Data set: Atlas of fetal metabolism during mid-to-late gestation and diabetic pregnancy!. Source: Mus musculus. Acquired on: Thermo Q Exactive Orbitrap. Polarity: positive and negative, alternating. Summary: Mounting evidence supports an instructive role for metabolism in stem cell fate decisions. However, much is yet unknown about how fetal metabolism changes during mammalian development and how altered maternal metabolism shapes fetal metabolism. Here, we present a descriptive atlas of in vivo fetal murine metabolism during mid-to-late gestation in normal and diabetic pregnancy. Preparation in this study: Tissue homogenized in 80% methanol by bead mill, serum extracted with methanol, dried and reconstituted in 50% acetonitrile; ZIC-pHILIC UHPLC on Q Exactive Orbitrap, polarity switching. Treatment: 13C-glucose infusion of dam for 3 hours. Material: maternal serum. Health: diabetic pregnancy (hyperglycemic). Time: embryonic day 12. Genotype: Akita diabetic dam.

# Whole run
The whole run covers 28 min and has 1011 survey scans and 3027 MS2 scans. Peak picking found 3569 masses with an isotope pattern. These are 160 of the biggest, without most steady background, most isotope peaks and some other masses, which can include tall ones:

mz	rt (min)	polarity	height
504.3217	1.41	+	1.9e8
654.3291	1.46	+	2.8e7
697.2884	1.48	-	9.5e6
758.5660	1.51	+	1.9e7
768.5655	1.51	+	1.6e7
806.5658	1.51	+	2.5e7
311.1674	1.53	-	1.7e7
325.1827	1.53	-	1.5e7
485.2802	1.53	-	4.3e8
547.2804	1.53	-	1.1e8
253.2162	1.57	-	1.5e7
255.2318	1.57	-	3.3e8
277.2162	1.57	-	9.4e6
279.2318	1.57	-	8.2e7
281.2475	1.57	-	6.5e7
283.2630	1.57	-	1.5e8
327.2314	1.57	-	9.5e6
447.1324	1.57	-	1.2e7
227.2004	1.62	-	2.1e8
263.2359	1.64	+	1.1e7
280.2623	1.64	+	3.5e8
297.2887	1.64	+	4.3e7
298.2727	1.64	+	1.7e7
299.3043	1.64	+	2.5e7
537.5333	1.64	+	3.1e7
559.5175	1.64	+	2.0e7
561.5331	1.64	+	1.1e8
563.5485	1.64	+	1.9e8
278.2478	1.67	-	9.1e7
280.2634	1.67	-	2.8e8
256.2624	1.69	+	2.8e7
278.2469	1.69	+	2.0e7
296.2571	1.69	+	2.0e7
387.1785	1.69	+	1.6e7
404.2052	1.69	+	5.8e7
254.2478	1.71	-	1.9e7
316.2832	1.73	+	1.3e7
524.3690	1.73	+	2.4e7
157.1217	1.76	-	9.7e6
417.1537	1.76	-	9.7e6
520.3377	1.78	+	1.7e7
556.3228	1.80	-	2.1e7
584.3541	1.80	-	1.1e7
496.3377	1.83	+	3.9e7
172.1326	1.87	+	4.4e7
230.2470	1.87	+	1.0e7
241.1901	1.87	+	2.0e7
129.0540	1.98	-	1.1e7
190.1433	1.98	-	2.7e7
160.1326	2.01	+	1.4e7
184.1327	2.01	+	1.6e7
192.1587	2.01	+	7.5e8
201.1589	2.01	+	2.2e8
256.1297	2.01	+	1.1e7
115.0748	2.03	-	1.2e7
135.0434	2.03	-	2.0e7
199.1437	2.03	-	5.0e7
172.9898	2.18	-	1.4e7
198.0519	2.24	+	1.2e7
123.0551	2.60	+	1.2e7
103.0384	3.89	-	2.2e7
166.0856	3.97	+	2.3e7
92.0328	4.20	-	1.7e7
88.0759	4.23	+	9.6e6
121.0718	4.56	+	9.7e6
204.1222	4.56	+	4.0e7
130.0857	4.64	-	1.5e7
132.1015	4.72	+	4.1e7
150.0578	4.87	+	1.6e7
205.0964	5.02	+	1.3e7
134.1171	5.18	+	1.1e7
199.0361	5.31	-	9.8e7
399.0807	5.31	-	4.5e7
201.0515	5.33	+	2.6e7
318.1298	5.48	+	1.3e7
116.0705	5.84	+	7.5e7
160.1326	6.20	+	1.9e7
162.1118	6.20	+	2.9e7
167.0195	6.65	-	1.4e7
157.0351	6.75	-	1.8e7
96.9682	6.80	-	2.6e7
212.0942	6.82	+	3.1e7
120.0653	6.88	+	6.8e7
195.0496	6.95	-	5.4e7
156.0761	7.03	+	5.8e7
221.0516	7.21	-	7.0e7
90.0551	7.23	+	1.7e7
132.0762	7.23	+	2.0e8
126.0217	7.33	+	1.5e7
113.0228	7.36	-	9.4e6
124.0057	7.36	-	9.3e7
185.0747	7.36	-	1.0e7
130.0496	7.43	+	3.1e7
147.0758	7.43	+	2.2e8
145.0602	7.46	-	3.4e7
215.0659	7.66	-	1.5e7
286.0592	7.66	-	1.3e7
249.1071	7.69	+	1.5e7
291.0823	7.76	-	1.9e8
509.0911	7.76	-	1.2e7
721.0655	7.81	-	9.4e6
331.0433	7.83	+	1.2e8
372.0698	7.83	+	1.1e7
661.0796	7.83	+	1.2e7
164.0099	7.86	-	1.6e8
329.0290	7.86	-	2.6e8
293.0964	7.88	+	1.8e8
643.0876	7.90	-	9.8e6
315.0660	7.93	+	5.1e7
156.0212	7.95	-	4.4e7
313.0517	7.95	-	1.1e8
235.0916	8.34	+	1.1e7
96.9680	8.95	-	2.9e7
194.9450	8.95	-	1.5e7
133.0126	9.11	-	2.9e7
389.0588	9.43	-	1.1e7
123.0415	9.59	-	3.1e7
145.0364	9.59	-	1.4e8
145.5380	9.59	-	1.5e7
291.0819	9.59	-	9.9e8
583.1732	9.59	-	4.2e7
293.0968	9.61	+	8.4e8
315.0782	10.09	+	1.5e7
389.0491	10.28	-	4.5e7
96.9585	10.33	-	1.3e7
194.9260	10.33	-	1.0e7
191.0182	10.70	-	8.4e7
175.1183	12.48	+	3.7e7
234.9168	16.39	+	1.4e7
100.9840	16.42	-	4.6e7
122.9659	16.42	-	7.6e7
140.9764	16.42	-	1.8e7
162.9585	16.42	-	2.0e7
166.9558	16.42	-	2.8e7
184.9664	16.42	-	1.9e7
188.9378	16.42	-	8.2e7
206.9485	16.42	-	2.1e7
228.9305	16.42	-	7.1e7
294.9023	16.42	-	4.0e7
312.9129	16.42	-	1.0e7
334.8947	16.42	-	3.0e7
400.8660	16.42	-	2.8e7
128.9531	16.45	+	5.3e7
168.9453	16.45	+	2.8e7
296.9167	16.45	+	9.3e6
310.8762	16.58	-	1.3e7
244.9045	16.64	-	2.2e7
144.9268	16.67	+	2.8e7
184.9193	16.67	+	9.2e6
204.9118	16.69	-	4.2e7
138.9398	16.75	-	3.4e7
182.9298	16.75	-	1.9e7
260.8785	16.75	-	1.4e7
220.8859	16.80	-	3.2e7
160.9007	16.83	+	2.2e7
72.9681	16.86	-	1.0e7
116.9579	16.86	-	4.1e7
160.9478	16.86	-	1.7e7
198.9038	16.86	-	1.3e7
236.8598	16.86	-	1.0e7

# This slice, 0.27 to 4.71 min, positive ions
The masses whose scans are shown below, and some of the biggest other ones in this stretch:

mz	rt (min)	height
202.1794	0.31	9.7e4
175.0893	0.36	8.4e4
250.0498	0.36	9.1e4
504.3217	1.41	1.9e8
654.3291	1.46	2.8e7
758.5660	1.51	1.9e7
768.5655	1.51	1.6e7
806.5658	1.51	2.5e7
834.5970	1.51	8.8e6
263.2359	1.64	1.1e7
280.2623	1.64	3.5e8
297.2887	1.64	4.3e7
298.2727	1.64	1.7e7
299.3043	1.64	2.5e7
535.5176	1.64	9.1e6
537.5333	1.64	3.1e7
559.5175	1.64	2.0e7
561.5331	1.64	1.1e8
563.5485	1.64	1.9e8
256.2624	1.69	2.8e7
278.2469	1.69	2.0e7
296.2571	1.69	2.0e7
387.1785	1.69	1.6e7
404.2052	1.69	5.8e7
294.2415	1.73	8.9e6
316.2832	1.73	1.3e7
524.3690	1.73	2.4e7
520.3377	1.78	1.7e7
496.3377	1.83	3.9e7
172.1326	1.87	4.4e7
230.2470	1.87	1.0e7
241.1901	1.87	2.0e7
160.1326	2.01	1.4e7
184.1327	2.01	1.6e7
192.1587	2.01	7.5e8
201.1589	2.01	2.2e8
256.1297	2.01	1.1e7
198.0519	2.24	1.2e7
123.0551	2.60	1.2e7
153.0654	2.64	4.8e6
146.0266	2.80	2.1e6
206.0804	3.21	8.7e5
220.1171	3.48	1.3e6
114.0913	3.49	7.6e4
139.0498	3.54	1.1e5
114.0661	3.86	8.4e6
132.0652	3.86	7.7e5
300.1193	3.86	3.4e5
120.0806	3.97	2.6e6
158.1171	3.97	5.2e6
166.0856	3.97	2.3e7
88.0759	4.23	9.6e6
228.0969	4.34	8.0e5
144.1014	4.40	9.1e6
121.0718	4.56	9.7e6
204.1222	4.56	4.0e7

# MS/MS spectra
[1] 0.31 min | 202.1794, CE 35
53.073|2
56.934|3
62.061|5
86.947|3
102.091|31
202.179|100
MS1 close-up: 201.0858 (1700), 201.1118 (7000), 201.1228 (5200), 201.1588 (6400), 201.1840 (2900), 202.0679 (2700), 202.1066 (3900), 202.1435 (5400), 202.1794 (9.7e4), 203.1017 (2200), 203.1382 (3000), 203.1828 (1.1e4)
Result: Fragments: 102.091 C5H12NO+, 62.061 C2H8NO+. Likely 4-Hydroxy-1-(2-hydroxyethyl)-2,2,6,6-tetramethylpiperidine, CC1(C)CC(O)CC(C)(C)N1CCO (C11H23NO2, [M+H]+).
Candidates for C11H23NO2 [M+H]+, with the chance of each:
  0.77 4-Hydroxy-1-(2-hydroxyethyl)-2,2,6,6-tetramethylpiperidine, CC1(C)CC(O)CC(C)(C)N1CCO
  0.23 other

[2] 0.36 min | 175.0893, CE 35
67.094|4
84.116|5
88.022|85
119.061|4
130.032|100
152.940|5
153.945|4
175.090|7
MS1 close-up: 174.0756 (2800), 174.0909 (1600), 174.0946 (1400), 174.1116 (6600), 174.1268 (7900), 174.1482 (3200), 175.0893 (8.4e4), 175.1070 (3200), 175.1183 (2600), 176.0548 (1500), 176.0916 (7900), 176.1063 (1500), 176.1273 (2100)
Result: Tentatively N,N-dimethylmorpholine-4-carbothioamide, CN(C)C(=S)N1CCOCC1 (C7H14N2OS, [M+H]+). A better scan would help confirm this.
Candidates for C7H14N2OS [M+H]+, with the chance of each:
  0.55 N,N-dimethylmorpholine-4-carbothioamide, CN(C)C(=S)N1CCOCC1
  0.45 other

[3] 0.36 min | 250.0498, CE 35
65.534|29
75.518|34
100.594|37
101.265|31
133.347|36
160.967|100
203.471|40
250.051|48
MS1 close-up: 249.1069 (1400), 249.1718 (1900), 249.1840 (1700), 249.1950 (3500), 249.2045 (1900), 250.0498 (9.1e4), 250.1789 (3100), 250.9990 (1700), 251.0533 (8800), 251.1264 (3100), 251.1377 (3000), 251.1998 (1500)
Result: The ion is C7H17KNO4S+. Another ion of the same compound would help confirm this. Much of the strong signal is not assigned to this ion.

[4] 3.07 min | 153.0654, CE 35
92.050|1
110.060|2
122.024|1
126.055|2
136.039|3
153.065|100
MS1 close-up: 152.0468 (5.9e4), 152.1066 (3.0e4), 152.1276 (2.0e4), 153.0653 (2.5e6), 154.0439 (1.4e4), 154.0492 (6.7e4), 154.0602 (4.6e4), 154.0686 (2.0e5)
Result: Fragments: 136.039 C7H6NO2+, 126.055 C6H8NO2+, 122.024 C6H4NO2+, 110.060 C6H8NO+. [M+H]+ of C7H8N2O2: N1-Methyl-2-pyridone-5-carboxamide, Cn1cc(C(N)=O)ccc1=O. Class: Pyridines and derivatives.
Candidates for C7H8N2O2 [M+H]+, with the chance of each:
  0.94 N1-Methyl-2-pyridone-5-carboxamide, Cn1cc(C(N)=O)ccc1=O
  0.06 other

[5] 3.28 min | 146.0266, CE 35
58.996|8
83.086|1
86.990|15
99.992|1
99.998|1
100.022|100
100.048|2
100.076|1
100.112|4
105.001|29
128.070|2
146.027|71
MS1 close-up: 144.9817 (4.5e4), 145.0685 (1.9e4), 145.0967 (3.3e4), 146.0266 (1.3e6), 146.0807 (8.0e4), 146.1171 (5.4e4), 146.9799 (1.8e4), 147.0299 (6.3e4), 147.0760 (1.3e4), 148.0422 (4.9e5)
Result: Peaks explained: 105.001 C3H5O2S+, 100.022 C4H6NS+, 86.990 C3H3OS+, 58.996 C2H3S+. The ion is C5H8NO2S+. Class: Carboxylic acids and derivatives.

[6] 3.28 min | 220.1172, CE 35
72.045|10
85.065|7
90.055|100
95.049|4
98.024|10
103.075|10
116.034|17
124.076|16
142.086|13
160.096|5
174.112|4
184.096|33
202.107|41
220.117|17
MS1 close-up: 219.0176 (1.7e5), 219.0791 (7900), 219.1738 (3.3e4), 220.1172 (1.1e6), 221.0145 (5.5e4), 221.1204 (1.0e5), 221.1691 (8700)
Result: Assigned ions: 202.107 C9H16NO4+, 184.096 C9H14NO3+, 116.034 C4H6NO3+, 90.055 C3H8NO2+. pantothenic acid, C9H17NO5, [M+H]+, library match (level 2). SMILES C(=O)(O)CCNC(=O)C(O)C(C)(C)CO. (Organic oxygen compounds / Organooxygen compounds)

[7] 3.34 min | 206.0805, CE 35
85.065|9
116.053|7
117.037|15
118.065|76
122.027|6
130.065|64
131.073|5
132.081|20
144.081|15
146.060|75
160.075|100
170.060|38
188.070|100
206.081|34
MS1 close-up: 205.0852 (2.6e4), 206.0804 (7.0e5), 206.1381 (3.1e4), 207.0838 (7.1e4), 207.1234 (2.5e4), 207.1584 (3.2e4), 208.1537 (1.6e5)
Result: Fragment formulas: 188.070 C11H10NO2+, 160.075 C10H10NO+, 146.060 C9H8NO+, 118.065 C8H8N+. [M+H]+, C11H11NO3, O=C(O)C(O)Cc1c[nH]c2ccccc12, Indolelactic acid [level 2]. Compound class: Indoles and derivatives.

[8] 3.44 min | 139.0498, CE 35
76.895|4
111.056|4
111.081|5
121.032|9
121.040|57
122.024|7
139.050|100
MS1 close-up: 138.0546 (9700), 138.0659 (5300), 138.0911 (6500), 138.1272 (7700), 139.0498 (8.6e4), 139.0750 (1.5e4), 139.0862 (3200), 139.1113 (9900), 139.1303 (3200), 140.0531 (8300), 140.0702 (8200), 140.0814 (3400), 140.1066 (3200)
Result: Assigned ions: 122.024 C6H4NO2+, 121.040 C6H5N2O+. Likely formula C6H6N2O2 ([M+H]+, ion C6H7N2O2+).

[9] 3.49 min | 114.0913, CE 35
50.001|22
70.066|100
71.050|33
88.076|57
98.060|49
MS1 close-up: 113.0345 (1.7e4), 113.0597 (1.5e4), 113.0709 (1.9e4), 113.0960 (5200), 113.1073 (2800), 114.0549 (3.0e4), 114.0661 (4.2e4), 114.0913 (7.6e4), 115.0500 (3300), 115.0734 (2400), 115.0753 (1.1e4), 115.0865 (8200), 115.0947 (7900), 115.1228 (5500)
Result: Fragments: 88.076 C4H10NO+, 70.066 C4H8N+. The ion is C6H12NO+.
Candidates for C6H11NO [M+H]+, with the chance of each:
  0.26 2,4,5-trimethyl-2,5-dihydro-1,3-oxazole, CC1=NC(C)OC1C
  0.74 other

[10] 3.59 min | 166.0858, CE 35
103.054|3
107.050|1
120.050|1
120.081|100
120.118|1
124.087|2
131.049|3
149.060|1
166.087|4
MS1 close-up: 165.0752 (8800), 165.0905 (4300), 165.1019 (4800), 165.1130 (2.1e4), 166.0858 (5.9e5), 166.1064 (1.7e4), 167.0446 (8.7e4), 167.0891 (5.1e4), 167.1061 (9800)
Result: Assigned ions: 149.060 C9H9O2+, 131.049 C9H7O+, 120.081 C8H10N+, 103.054 C8H7+. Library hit: Phenylalanine; C9H11NO2; [M+H]+; NC(Cc1ccccc1)C(=O)O. Compound class: Carboxylic acids and derivatives.

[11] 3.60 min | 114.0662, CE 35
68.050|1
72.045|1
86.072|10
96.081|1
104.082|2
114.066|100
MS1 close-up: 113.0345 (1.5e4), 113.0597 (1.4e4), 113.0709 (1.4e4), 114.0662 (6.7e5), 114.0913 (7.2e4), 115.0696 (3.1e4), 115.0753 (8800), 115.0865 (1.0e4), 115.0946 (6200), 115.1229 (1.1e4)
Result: Fragments: 86.072 C3H8N3+, 72.045 C3H6NO+. The ion is C4H8N3O+.
Candidates, with the chance of each:
  0.14 Creatinine, Cn1cc(O)nc1N as [M+H]+
  0.12 Creatine, CN(CC(=O)O)C(=N)N as [M+H-H2O]+
  0.74 other

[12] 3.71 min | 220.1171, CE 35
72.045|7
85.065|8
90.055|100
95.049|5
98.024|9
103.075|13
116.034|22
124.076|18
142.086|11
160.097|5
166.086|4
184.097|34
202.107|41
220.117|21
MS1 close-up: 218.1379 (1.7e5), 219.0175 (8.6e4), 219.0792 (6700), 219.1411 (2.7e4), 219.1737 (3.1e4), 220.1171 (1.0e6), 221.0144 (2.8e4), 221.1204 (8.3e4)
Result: Fragments: 202.107 C9H16NO4+, 184.097 C9H14NO3+, 90.055 C3H8NO2+. Putatively pantothenic acid (C9H17NO5, [M+H]+): C(=O)(O)CCNC(=O)C(O)C(C)(C)CO. Compound class: Organooxygen compounds.

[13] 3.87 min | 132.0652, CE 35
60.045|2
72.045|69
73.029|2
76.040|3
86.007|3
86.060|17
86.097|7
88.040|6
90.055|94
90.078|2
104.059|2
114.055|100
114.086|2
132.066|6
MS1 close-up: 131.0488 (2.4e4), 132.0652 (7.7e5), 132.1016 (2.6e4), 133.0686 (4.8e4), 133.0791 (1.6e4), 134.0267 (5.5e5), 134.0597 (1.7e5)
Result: Assigned product ions: 114.055 C5H8NO2+, 90.055 C3H8NO2+, 88.040 C3H6NO2+, 86.060 C4H8NO+, 72.045 C3H6NO+. Likely formula C5H9NO3 ([M+H]+, ion C5H10NO3+). Class: Carboxylic acids and derivatives.
Candidates for C5H9NO3 [M+H]+, with the chance of each:
  0.43 N-Acetyl-beta-alanine, CC(=O)NCCC(=O)O
  0.14 N-acetylalanine, CC(=O)NC(C)C(=O)O
  0.43 other

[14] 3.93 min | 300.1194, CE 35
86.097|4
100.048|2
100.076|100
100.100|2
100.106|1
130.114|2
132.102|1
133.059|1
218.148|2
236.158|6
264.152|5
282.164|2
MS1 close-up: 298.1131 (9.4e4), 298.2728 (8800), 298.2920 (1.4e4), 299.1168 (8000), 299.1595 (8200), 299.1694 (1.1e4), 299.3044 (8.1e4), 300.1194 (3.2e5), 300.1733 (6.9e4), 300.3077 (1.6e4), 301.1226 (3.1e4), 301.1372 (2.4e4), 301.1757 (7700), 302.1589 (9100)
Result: Tentative formulas, best first: C10H23NO7P+ 0.37. Fragments with one fitting formula: 100.076 C5H10NO+.

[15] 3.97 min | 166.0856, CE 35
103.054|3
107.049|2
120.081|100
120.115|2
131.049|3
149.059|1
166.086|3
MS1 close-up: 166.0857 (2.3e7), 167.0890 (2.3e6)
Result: Losses: H3N (ammonia) to 149.059, CH2O2 (formic acid (or H2O + CO)) to 120.081. Diagnostic: 120.081 phenylalanine immonium. Putatively Phenylalanine (C9H11NO2, [M+H]+): NC(Cc1ccccc1)C(=O)O. (Organic acids and derivatives > Carboxylic acids and derivatives)

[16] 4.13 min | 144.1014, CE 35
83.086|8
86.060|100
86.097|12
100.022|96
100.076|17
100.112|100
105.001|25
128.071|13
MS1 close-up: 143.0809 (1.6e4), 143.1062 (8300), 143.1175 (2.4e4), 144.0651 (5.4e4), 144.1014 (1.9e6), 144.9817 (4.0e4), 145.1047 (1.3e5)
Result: Fragment formulas: 128.071 C6H10NO2+, 100.112 C6H14N+, 100.076 C5H10NO+, 86.097 C5H12N+, 86.060 C4H8NO+, 83.086 C6H11+. The ion is C7H14NO2+.

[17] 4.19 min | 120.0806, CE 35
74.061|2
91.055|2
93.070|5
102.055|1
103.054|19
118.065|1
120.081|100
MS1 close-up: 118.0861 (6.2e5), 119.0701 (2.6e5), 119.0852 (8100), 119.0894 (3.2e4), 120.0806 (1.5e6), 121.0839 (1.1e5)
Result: This mass peaks at the same time as that of scan 10, which has this ion among its fragments, so it may be a piece formed before the scan. From this scan alone: The ion is C8H10N+.

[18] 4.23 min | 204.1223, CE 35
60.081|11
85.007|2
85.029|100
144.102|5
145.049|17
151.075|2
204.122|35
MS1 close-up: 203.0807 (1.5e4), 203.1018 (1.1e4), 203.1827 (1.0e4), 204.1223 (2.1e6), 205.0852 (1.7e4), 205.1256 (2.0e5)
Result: Fragments: 145.049 C6H9O4+, 144.102 C7H14NO2+, 85.029 C4H5O2+, 60.081 C3H10N+. The ion is C9H18NO4+. Class: Carboxylic acids and derivatives.

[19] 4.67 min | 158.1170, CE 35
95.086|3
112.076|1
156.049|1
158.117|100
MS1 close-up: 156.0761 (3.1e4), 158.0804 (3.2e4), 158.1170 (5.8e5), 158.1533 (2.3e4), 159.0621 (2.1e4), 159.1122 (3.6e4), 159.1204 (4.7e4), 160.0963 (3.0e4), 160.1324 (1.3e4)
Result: Peaks explained: 112.076 C6H10NO+, 95.086 C7H11+. The ion is C8H16NO2+.

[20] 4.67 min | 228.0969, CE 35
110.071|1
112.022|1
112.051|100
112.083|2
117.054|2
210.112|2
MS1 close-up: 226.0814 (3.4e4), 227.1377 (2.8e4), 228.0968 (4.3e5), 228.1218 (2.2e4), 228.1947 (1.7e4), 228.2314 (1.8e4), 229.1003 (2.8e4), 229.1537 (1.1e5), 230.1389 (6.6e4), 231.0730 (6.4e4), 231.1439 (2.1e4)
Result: The ion is C9H14N3O4+.

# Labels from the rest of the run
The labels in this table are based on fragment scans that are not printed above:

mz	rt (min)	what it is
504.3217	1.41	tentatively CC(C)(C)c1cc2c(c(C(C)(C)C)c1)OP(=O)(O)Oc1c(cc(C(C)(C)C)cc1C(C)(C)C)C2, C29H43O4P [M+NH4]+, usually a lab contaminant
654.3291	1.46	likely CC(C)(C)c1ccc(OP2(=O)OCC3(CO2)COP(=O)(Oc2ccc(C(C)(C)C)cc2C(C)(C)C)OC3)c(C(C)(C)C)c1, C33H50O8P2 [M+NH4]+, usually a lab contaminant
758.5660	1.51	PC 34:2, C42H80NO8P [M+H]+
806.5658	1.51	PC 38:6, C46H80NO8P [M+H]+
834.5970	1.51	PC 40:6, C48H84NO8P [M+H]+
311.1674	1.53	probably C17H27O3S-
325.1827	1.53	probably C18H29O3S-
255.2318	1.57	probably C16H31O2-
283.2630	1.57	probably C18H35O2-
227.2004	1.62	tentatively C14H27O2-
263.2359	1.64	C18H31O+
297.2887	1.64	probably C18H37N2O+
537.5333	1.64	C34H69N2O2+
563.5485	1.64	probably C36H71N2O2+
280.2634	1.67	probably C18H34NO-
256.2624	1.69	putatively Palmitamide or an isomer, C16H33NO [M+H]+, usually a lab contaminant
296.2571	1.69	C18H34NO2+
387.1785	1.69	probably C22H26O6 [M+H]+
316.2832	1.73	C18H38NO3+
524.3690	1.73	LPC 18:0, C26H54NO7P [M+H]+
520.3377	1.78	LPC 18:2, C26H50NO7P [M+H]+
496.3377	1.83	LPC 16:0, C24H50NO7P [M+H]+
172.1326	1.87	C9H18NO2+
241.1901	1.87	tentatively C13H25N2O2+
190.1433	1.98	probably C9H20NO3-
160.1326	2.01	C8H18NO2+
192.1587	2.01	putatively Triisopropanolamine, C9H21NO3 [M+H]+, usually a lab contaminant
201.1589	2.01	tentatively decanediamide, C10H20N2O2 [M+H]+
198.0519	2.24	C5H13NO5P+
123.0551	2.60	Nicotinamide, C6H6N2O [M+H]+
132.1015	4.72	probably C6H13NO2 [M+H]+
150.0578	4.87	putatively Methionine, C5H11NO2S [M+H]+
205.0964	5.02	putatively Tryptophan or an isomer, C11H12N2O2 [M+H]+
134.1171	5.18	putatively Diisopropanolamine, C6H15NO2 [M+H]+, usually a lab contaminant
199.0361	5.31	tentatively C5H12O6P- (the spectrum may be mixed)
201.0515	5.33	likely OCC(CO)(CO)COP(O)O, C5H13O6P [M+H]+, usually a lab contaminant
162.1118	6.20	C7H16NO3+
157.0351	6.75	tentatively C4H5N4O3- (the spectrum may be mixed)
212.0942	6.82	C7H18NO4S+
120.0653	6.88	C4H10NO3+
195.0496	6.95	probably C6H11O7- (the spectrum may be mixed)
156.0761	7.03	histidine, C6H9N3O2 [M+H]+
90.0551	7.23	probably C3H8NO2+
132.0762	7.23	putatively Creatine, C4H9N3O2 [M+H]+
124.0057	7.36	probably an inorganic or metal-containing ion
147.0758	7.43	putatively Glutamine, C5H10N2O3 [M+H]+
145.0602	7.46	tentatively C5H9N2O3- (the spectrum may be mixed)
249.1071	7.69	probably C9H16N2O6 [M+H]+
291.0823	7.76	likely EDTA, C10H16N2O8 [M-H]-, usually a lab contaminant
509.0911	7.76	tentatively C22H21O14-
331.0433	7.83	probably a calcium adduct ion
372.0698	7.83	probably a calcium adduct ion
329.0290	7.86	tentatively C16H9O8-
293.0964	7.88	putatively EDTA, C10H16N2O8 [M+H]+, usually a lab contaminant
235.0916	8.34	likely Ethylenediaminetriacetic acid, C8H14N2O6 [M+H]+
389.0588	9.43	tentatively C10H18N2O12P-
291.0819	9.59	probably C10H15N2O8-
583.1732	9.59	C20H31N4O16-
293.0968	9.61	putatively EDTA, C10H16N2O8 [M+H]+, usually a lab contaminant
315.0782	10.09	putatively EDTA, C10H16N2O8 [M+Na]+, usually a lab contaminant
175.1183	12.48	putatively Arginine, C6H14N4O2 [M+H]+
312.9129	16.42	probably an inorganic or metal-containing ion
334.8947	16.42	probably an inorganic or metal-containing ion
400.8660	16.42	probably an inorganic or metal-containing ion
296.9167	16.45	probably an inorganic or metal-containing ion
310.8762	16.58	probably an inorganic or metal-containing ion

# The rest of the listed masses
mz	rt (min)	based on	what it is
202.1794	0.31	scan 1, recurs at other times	likely 4-Hydroxy-1-(2-hydroxyethyl)-2,2,6,6-tetramethylpiperidine, C11H23NO2 [M+H]+, usually a lab contaminant (perhaps background, or a peak's tail)
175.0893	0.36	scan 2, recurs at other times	tentatively N,N-dimethylmorpholine-4-carbothioamide, C7H14N2OS [M+H]+ (perhaps background, or a peak's tail)
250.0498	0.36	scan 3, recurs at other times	probably C7H17KNO4S+ (the spectrum may be mixed) (perhaps background, or a peak's tail)
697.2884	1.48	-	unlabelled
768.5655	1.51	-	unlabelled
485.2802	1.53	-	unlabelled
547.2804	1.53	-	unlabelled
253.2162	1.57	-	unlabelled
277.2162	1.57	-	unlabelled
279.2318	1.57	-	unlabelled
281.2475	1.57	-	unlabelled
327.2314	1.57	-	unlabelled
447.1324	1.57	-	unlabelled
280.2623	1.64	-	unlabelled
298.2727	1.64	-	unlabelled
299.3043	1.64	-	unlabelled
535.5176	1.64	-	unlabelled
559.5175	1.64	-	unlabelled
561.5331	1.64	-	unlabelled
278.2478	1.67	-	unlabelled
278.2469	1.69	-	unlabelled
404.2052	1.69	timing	probably [M+NH4]+ of the molecule that gives 387.1785 (C22H26O6)
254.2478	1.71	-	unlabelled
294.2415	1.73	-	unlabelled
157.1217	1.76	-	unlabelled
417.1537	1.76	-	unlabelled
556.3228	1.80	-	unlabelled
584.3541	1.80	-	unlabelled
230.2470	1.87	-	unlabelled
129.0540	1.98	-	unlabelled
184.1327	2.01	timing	probably [M+H-NH3]+ of the molecule that gives 201.1589 (tentatively decanediamide)
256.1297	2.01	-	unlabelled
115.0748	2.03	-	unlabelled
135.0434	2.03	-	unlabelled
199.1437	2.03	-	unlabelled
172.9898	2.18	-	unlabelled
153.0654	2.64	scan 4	N1-Methyl-2-pyridone-5-carboxamide, C7H8N2O2 [M+H]+
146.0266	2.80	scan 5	C5H8NO2S+
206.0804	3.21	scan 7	putatively Indolelactic acid, C11H11NO3 [M+H]+
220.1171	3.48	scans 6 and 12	putatively pantothenic acid, C9H17NO5 [M+H]+
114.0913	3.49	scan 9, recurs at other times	C6H12NO+ (perhaps background, or a peak's tail)
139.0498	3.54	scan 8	probably C6H6N2O2 [M+H]+
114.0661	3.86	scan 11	C4H8N3O+
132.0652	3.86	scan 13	probably C5H9NO3 [M+H]+
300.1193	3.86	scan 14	unlabelled
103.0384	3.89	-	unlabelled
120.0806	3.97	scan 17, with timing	C8H10N+, probably an in-source fragment of the molecule that gives 166.0856 (putatively Phenylalanine)
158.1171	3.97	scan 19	C8H16NO2+
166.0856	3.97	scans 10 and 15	putatively Phenylalanine, C9H11NO2 [M+H]+
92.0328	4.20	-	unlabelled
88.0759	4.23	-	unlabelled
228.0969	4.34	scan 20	C9H14N3O4+
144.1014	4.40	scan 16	C7H14NO2+
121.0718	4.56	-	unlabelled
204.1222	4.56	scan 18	C9H18NO4+
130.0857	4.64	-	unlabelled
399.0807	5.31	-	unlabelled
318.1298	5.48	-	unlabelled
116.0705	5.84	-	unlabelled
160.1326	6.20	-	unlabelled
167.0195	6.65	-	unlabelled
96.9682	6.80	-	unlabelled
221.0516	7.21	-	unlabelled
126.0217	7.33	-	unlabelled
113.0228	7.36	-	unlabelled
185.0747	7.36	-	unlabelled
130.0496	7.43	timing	probably [M+H-NH3]+ of the molecule that gives 147.0758 (putatively Glutamine)
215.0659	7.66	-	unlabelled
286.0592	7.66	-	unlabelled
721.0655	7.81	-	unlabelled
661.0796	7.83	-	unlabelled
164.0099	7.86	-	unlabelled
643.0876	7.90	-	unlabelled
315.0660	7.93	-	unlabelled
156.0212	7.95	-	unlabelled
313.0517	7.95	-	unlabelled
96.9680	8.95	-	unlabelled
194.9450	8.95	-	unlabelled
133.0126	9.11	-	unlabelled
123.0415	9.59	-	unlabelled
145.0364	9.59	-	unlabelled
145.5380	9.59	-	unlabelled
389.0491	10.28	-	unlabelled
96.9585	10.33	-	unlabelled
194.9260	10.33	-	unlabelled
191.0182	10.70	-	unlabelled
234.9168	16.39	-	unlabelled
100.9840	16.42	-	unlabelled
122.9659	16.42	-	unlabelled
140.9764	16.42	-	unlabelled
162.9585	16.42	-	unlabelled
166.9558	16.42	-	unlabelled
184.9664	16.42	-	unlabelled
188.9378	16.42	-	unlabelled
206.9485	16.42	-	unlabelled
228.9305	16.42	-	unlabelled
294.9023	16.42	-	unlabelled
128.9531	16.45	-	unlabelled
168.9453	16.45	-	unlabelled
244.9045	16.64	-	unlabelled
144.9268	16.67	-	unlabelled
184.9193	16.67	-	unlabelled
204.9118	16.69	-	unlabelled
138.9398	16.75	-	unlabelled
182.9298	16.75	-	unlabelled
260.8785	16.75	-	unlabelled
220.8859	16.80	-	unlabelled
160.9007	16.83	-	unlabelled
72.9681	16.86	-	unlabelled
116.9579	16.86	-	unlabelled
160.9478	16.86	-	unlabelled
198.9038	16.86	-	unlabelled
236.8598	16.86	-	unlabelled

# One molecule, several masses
- At 1.69 min, 2 masses probably come from one molecule, C22H26O6: 387.1785 [M+H]+ and 404.2052 [M+NH4]+.
- At 2.01 min, 2 masses probably come from one molecule, tentatively decanediamide (C10H20N2O2): 201.1589 [M+H]+ and 184.1327 [M+H-NH3]+.
- At 3.97 min, 2 masses probably come from one molecule, putatively Phenylalanine (C9H11NO2): 166.0856 [M+H]+ and 120.0806 fragment.
- At 7.43 min, 2 masses probably come from one molecule, putatively Glutamine (C5H10N2O3): 147.0758 [M+H]+ and 130.0496 [M+H-NH3]+.